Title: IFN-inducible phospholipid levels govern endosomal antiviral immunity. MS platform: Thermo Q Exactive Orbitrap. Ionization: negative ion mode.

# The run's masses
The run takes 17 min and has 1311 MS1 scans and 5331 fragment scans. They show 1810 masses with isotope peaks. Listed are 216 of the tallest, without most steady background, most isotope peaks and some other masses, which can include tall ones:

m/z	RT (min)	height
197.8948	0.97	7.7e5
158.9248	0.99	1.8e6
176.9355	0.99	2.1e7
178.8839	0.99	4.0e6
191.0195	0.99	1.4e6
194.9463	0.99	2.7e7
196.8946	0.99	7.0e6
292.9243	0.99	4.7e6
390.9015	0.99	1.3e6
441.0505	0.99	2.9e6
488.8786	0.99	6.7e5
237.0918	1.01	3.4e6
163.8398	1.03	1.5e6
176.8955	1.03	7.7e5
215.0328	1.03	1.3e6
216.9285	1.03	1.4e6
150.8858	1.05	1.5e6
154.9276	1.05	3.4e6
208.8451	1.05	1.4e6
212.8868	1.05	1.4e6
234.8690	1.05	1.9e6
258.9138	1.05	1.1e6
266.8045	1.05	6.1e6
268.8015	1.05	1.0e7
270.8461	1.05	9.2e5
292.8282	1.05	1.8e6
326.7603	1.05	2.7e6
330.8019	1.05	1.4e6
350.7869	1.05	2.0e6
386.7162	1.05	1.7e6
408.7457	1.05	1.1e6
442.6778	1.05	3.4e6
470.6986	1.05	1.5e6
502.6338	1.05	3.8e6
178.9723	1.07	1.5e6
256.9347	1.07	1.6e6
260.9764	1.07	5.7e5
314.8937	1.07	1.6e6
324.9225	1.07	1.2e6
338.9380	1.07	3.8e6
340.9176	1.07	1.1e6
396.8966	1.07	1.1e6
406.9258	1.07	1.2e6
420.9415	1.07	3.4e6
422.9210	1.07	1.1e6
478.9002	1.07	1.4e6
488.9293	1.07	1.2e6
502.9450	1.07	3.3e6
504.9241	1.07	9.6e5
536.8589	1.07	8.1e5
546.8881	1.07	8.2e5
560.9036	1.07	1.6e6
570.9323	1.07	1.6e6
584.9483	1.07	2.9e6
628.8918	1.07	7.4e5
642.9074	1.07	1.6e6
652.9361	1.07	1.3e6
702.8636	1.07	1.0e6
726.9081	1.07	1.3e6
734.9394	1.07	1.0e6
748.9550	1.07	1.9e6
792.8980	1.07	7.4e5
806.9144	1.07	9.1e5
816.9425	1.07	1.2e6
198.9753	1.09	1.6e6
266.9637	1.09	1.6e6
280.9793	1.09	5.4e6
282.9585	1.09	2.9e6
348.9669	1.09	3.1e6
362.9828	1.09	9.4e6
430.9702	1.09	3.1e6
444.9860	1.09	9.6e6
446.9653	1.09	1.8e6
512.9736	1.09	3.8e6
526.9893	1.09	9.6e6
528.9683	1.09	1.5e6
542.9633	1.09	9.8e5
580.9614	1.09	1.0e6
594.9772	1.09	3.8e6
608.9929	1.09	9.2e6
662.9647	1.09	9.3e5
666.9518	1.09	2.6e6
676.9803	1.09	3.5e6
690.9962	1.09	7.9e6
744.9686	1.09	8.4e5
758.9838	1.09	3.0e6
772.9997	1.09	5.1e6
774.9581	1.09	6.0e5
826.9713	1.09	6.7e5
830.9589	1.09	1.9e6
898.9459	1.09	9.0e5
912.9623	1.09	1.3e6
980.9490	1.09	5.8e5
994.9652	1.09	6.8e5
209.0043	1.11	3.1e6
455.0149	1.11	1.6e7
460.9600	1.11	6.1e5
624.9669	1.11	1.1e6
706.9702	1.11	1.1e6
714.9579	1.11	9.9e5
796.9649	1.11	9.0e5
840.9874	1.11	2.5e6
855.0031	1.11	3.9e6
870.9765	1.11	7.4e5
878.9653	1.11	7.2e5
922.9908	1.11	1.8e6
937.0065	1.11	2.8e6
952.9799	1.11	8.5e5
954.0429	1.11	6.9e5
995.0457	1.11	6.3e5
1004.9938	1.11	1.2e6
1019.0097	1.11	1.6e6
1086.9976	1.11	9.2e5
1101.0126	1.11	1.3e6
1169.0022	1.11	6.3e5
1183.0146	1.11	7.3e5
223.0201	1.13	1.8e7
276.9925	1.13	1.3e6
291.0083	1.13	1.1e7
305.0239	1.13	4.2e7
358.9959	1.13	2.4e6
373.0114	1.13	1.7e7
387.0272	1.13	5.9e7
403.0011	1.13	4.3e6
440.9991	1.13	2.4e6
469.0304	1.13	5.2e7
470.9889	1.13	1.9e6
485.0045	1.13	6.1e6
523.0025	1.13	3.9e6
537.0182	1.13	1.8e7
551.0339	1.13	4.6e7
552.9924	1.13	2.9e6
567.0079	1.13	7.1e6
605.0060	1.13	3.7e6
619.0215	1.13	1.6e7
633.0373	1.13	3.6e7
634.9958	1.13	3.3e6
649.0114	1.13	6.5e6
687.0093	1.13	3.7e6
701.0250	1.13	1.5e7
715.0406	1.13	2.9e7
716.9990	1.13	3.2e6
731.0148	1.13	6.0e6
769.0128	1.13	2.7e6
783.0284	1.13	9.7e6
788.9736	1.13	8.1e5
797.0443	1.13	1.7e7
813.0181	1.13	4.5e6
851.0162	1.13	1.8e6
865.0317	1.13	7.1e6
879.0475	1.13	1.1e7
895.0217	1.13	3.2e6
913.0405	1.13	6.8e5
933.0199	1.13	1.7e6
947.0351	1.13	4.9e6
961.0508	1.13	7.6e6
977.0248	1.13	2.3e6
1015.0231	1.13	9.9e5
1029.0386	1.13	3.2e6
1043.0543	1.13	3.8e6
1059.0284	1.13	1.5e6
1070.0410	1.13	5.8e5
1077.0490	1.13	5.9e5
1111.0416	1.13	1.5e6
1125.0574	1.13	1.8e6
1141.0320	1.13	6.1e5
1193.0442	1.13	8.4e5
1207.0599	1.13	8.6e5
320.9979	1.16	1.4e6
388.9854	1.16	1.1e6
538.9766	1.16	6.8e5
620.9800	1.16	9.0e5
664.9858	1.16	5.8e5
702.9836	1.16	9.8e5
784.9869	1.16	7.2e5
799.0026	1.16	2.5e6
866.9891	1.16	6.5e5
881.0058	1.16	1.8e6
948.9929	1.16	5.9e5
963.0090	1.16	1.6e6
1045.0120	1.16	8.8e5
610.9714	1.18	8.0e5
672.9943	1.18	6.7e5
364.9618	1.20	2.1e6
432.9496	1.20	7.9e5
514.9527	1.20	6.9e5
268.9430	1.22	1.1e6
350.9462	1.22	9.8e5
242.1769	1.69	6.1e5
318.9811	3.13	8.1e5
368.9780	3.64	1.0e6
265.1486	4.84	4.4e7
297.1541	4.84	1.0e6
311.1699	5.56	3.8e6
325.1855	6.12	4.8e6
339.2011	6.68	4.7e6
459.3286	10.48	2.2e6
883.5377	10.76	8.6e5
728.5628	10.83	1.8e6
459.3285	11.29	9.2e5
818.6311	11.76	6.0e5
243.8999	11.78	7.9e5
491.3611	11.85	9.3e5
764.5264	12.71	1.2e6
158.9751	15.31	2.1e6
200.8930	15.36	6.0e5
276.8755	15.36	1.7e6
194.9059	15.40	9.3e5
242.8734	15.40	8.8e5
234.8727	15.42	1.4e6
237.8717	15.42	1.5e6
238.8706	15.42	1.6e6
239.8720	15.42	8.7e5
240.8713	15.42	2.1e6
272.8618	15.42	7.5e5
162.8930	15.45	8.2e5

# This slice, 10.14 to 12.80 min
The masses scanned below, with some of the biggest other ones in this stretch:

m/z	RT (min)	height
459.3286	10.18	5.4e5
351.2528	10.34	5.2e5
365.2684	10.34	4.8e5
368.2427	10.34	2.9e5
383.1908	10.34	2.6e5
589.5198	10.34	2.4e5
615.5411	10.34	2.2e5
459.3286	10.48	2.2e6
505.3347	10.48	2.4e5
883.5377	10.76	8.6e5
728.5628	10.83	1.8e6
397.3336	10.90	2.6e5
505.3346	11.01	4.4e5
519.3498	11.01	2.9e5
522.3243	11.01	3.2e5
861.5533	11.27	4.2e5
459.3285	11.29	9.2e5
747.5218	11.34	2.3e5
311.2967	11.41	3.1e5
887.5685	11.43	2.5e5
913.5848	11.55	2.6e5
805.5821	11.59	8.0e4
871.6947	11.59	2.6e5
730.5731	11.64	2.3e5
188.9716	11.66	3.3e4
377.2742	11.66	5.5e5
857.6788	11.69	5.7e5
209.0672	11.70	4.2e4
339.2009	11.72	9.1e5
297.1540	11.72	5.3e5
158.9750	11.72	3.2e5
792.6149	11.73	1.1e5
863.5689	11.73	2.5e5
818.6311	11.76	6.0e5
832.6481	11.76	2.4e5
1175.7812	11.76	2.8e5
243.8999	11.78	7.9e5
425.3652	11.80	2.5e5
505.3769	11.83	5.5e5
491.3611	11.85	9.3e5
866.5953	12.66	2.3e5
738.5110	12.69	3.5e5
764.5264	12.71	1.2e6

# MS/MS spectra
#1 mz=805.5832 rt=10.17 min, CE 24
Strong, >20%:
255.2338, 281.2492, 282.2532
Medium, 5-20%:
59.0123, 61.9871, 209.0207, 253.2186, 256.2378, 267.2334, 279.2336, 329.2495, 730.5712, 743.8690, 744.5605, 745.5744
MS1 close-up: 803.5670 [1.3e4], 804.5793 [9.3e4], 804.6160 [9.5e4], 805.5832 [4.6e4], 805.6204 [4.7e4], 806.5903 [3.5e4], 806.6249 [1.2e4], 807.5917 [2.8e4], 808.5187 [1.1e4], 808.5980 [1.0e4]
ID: Composition C43H83NO10P-; not identified further. Likely class: Glycerophospholipids. The selected precursor is its M+1 isotope peak. The spectrum may be mixed.

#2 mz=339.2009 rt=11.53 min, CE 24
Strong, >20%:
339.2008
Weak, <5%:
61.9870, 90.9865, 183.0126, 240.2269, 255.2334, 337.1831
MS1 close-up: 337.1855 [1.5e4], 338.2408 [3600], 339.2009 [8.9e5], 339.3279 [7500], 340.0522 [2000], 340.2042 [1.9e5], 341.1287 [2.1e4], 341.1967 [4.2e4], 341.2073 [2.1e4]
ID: Tentative composition C19H31O3S-. This scan alone may not settle the call.

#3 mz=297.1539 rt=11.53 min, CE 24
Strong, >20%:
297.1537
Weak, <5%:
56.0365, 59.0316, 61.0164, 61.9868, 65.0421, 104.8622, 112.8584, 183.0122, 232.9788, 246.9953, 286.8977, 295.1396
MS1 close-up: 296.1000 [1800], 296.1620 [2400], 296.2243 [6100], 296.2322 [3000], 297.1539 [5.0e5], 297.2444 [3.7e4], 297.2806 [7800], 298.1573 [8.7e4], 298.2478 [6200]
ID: Composition C16H25O3S-; not identified further. This scan alone may not settle the call.

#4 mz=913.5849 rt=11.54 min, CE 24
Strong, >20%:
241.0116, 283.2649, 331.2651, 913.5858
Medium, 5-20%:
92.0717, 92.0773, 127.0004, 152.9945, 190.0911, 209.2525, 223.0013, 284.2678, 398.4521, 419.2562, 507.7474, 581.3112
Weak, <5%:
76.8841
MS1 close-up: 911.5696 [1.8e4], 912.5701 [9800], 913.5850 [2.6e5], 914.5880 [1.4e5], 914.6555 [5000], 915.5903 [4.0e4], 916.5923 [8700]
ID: Lipid: PI 18:0_22:4 (C49H87O13P, [M-H]-).
Fragment ions:
223.0013 = C6H8O7P-
241.0116 = C6H10O8P-
283.2649 = C18H35O2-
331.2651 = C22H35O2-
581.3112 = C27H50O11P-
913.5858 = C49H86O13P- precursor

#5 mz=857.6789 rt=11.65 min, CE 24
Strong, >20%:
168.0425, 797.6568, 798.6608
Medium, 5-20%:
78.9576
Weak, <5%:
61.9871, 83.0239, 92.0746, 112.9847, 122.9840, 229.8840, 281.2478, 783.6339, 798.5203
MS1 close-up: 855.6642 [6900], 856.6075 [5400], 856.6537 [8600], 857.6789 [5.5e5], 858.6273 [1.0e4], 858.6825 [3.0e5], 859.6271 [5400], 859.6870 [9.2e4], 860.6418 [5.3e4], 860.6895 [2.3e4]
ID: SM 42:2;O2, C47H93N2O6P, [M+HCOO]-; sphingomyelin by its class-specific fragments.
Fragment ions:
168.0425 = C4H11NO4P-
797.6568 = C46H90N2O6P-

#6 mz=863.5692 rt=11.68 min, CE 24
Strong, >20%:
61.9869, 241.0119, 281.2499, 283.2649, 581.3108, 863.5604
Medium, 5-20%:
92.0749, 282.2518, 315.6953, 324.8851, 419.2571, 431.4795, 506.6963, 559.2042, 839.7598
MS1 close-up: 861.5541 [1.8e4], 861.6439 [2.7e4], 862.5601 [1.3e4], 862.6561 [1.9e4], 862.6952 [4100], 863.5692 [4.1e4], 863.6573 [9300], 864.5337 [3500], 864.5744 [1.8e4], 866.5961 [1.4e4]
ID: phosphatidylinositol; PI 18:0_18:1; C45H85O13P; [M-H]-.
Fragment ions:
241.0119 = C6H10O8P-
281.2499 = C18H33O2-
283.2649 = C18H35O2-
419.2571 = C21H40O6P-
581.3108 = C27H50O11P-
863.5604 = C45H84O13P- precursor

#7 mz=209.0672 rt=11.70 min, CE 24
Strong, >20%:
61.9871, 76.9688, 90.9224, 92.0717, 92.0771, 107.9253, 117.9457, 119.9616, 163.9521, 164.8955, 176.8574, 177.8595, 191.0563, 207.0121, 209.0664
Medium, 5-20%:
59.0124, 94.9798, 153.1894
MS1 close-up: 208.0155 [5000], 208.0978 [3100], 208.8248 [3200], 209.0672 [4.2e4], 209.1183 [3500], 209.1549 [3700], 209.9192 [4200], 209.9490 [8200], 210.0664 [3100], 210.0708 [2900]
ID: Losses from the precursor: H2O to 191.0563.

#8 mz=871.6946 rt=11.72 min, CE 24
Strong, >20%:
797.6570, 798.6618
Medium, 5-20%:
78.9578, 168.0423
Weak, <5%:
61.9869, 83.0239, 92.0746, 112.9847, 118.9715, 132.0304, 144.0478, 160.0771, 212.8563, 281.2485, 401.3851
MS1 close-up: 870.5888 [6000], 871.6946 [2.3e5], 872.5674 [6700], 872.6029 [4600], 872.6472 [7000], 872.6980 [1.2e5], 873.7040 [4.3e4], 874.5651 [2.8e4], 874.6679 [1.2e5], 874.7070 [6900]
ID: Lipid SM 42:2;O2 (C47H93N2O6P, [M+CH3COO]-); chains and positions are not fixed.
Fragment ions:
168.0423 = C8H8O4-•
797.6570 = C46H90N2O6P-

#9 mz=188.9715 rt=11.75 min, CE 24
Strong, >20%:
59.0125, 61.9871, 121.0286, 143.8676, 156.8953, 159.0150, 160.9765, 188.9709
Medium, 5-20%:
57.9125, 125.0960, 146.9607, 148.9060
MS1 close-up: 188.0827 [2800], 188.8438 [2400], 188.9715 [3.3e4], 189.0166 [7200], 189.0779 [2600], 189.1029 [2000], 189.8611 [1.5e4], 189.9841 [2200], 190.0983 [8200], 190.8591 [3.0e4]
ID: Losses from the precursor: CO to 160.9765, C2H2O to 146.9607.

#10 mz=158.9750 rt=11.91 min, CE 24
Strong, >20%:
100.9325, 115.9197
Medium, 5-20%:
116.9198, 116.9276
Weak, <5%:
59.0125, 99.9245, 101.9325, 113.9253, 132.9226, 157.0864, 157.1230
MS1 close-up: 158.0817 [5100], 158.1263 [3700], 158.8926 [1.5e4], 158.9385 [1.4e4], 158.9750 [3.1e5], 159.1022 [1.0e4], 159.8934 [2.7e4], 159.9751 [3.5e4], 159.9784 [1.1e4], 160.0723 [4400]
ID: Reads as inorganic or metal-containing ion.

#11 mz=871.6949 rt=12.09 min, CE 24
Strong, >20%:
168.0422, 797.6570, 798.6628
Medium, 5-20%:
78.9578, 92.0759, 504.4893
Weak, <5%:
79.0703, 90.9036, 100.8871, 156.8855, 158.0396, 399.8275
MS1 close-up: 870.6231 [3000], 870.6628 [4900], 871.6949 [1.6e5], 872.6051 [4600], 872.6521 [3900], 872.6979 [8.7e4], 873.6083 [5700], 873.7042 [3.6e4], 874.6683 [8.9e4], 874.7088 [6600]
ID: Lipid SM 42:2;O2 (C47H93N2O6P, [M+CH3COO]-); chains and positions are not fixed.
Fragment ions:
168.0422 = C8H8O4-•
797.6570 = C46H90N2O6P-

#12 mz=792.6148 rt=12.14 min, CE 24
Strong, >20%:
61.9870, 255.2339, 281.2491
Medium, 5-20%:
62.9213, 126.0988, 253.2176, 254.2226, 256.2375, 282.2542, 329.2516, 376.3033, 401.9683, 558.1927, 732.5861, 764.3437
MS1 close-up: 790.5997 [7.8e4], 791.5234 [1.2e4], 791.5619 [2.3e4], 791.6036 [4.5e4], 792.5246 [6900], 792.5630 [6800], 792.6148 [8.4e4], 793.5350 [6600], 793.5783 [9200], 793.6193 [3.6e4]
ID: Composition C43H87NO9P-; not identified further. Likely class: Glycerophospholipids.
Fragment ions:
253.2176 = C16H29O2-
255.2339 = C16H31O2-
281.2491 = C18H33O2-

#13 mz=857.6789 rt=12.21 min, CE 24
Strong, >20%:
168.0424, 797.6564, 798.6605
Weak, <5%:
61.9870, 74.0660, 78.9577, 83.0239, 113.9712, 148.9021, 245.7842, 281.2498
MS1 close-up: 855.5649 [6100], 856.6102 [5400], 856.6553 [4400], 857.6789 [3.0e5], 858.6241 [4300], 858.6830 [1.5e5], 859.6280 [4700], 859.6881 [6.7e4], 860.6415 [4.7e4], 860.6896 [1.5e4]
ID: This mass peaks at the same time as that of scan 8, and the two masses fit one molecule, C47H93N2O6P, as [M+CH3COO]- there and [M+HCOO]- here. SM 42:2;O2, C47H93N2O6P, [M+HCOO]-; sphingomyelin by its class-specific fragments. Sum composition; the individual chains are not resolved.
Fragment ions:
168.0424 = C8H8O4-•
797.6564 = C46H90N2O6P-

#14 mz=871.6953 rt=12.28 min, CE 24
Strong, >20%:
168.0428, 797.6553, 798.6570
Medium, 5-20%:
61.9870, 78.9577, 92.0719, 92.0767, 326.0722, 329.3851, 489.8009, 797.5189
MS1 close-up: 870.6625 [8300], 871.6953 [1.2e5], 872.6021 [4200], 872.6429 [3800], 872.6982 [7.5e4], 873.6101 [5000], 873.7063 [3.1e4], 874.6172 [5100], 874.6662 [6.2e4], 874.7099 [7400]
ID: Lipid SM 42:2;O2 (C47H93N2O6P, [M+CH3COO]-); chains and positions are not fixed.
Fragment ions:
92.0719 = C3H10NO2-
168.0428 = C4H11NO4P-
797.6553 = C46H90N2O6P-

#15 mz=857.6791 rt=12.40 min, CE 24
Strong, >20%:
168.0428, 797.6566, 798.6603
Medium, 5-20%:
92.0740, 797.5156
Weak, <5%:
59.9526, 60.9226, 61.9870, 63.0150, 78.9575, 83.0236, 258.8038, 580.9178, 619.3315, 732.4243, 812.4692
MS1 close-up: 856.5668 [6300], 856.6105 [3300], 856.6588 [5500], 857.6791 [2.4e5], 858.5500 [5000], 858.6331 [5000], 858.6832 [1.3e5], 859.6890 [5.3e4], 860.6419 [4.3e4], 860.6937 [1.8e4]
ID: This mass peaks at the same time as that of scan 8, and the two masses fit one molecule, C47H93N2O6P, as [M+CH3COO]- there and [M+HCOO]- here. Level 3: SM 42:2;O2 | C47H93N2O6P | [M+HCOO]-.
Fragment ions:
168.0428 = C4H11NO4P-
797.6566 = C46H90N2O6P-

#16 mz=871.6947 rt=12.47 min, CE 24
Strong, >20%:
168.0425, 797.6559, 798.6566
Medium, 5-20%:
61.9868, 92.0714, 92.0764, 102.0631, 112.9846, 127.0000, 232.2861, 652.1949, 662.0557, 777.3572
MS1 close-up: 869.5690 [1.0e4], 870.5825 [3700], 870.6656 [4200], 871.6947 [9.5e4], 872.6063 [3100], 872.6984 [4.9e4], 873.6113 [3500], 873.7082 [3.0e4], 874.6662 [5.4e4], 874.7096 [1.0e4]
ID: Composition C49H96N2O8P-; not identified further.
Fragment ions:
92.0714 = C3H10NO2-
168.0425 = C4H11NO4P-
797.6559 = C46H90N2O6P-

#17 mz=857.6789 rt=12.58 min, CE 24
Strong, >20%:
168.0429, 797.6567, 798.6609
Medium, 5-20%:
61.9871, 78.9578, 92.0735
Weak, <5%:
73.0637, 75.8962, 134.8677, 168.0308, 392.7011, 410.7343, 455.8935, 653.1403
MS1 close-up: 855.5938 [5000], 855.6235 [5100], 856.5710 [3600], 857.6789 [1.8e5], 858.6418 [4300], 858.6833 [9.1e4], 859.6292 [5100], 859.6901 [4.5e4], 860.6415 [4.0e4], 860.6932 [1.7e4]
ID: This mass peaks at the same time as that of scan 8, and together they fit one molecule, C47H93N2O6P, as [M+CH3COO]- there and [M+HCOO]- here. [M+HCOO]- of SM 42:2;O2, C47H93N2O6P (rule-based lipid annotation). Only the total of carbons and double bonds is known.
Fragment ions:
168.0308 = C7H6NO4-
168.0429 = C4H11NO4P-
797.6567 = C46H90N2O6P-

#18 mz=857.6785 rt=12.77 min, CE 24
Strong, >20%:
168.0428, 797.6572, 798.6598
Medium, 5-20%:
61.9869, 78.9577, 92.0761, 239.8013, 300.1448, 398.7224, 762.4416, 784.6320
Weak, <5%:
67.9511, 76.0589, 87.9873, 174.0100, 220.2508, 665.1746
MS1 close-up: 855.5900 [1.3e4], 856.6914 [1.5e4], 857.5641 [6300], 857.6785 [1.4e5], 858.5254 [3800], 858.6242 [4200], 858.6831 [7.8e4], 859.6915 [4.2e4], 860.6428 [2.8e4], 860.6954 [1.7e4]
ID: This mass peaks at the same time as that of scan 8, and together they fit one molecule, C47H93N2O6P, as [M+CH3COO]- there and [M+HCOO]- here. Fragments are those of a sphingomyelin. Mass fits SM 42:2;O2, C47H93N2O6P, as [M+HCOO]-. Only the total of carbons and double bonds is known.
Fragment ions:
168.0428 = C4H11NO4P-
797.6572 = C46H90N2O6P-

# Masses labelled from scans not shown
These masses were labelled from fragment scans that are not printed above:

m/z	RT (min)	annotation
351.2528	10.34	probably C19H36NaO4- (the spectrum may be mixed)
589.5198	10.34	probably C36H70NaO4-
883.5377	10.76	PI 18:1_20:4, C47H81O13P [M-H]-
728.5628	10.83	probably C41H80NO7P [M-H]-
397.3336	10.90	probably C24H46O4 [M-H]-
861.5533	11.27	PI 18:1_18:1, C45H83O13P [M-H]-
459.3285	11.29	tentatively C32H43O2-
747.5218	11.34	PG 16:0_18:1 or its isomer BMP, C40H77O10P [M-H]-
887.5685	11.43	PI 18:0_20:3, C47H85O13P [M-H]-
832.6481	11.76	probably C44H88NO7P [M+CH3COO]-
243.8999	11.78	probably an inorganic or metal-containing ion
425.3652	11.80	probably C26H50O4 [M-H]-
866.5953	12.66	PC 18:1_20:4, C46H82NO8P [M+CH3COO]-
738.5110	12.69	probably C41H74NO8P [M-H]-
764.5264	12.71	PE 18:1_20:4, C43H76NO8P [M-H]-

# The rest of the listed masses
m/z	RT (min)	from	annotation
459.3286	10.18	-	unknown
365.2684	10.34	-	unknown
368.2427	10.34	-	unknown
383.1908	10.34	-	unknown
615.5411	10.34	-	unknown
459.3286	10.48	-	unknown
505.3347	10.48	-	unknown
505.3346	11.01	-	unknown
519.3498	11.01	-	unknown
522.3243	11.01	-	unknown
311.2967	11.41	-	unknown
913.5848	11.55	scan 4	PI 18:0_22:4, C49H87O13P [M-H]-
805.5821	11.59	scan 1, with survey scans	probably an isotope peak of 804.5786
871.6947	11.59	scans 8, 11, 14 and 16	SM 42:2;O2, C47H93N2O6P [M+CH3COO]-
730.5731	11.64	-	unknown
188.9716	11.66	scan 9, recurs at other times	unknown (perhaps background, or a peak's tail)
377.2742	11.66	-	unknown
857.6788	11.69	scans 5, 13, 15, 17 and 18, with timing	probably [M+HCOO]- of the molecule that gives 871.6947 (SM 42:2;O2)
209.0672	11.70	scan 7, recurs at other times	unknown (perhaps background, or a peak's tail)
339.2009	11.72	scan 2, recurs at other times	tentatively C19H31O3S- (perhaps background, or a peak's tail)
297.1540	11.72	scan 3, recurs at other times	probably C16H25O3S- (perhaps background, or a peak's tail)
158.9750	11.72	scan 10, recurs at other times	probably an inorganic or metal-containing ion (perhaps background, or a peak's tail)
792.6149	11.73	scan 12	C43H87NO9P-
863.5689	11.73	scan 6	PI 18:0_18:1, C45H85O13P [M-H]-
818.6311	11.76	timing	probably [M+HCOO]- of the molecule that gives 832.6481 (C44H88NO7P)
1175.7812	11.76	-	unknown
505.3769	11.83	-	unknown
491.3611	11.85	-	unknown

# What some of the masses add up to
- At 11.59 min, 2 masses probably come from one molecule, SM 42:2;O2 (C47H93N2O6P): 871.6947 [M+CH3COO]- and 857.6788 [M+HCOO]-.
- At 11.76 min, 2 masses probably come from one molecule, C44H88NO7P: 832.6481 [M+CH3COO]- and 818.6311 [M+HCOO]-.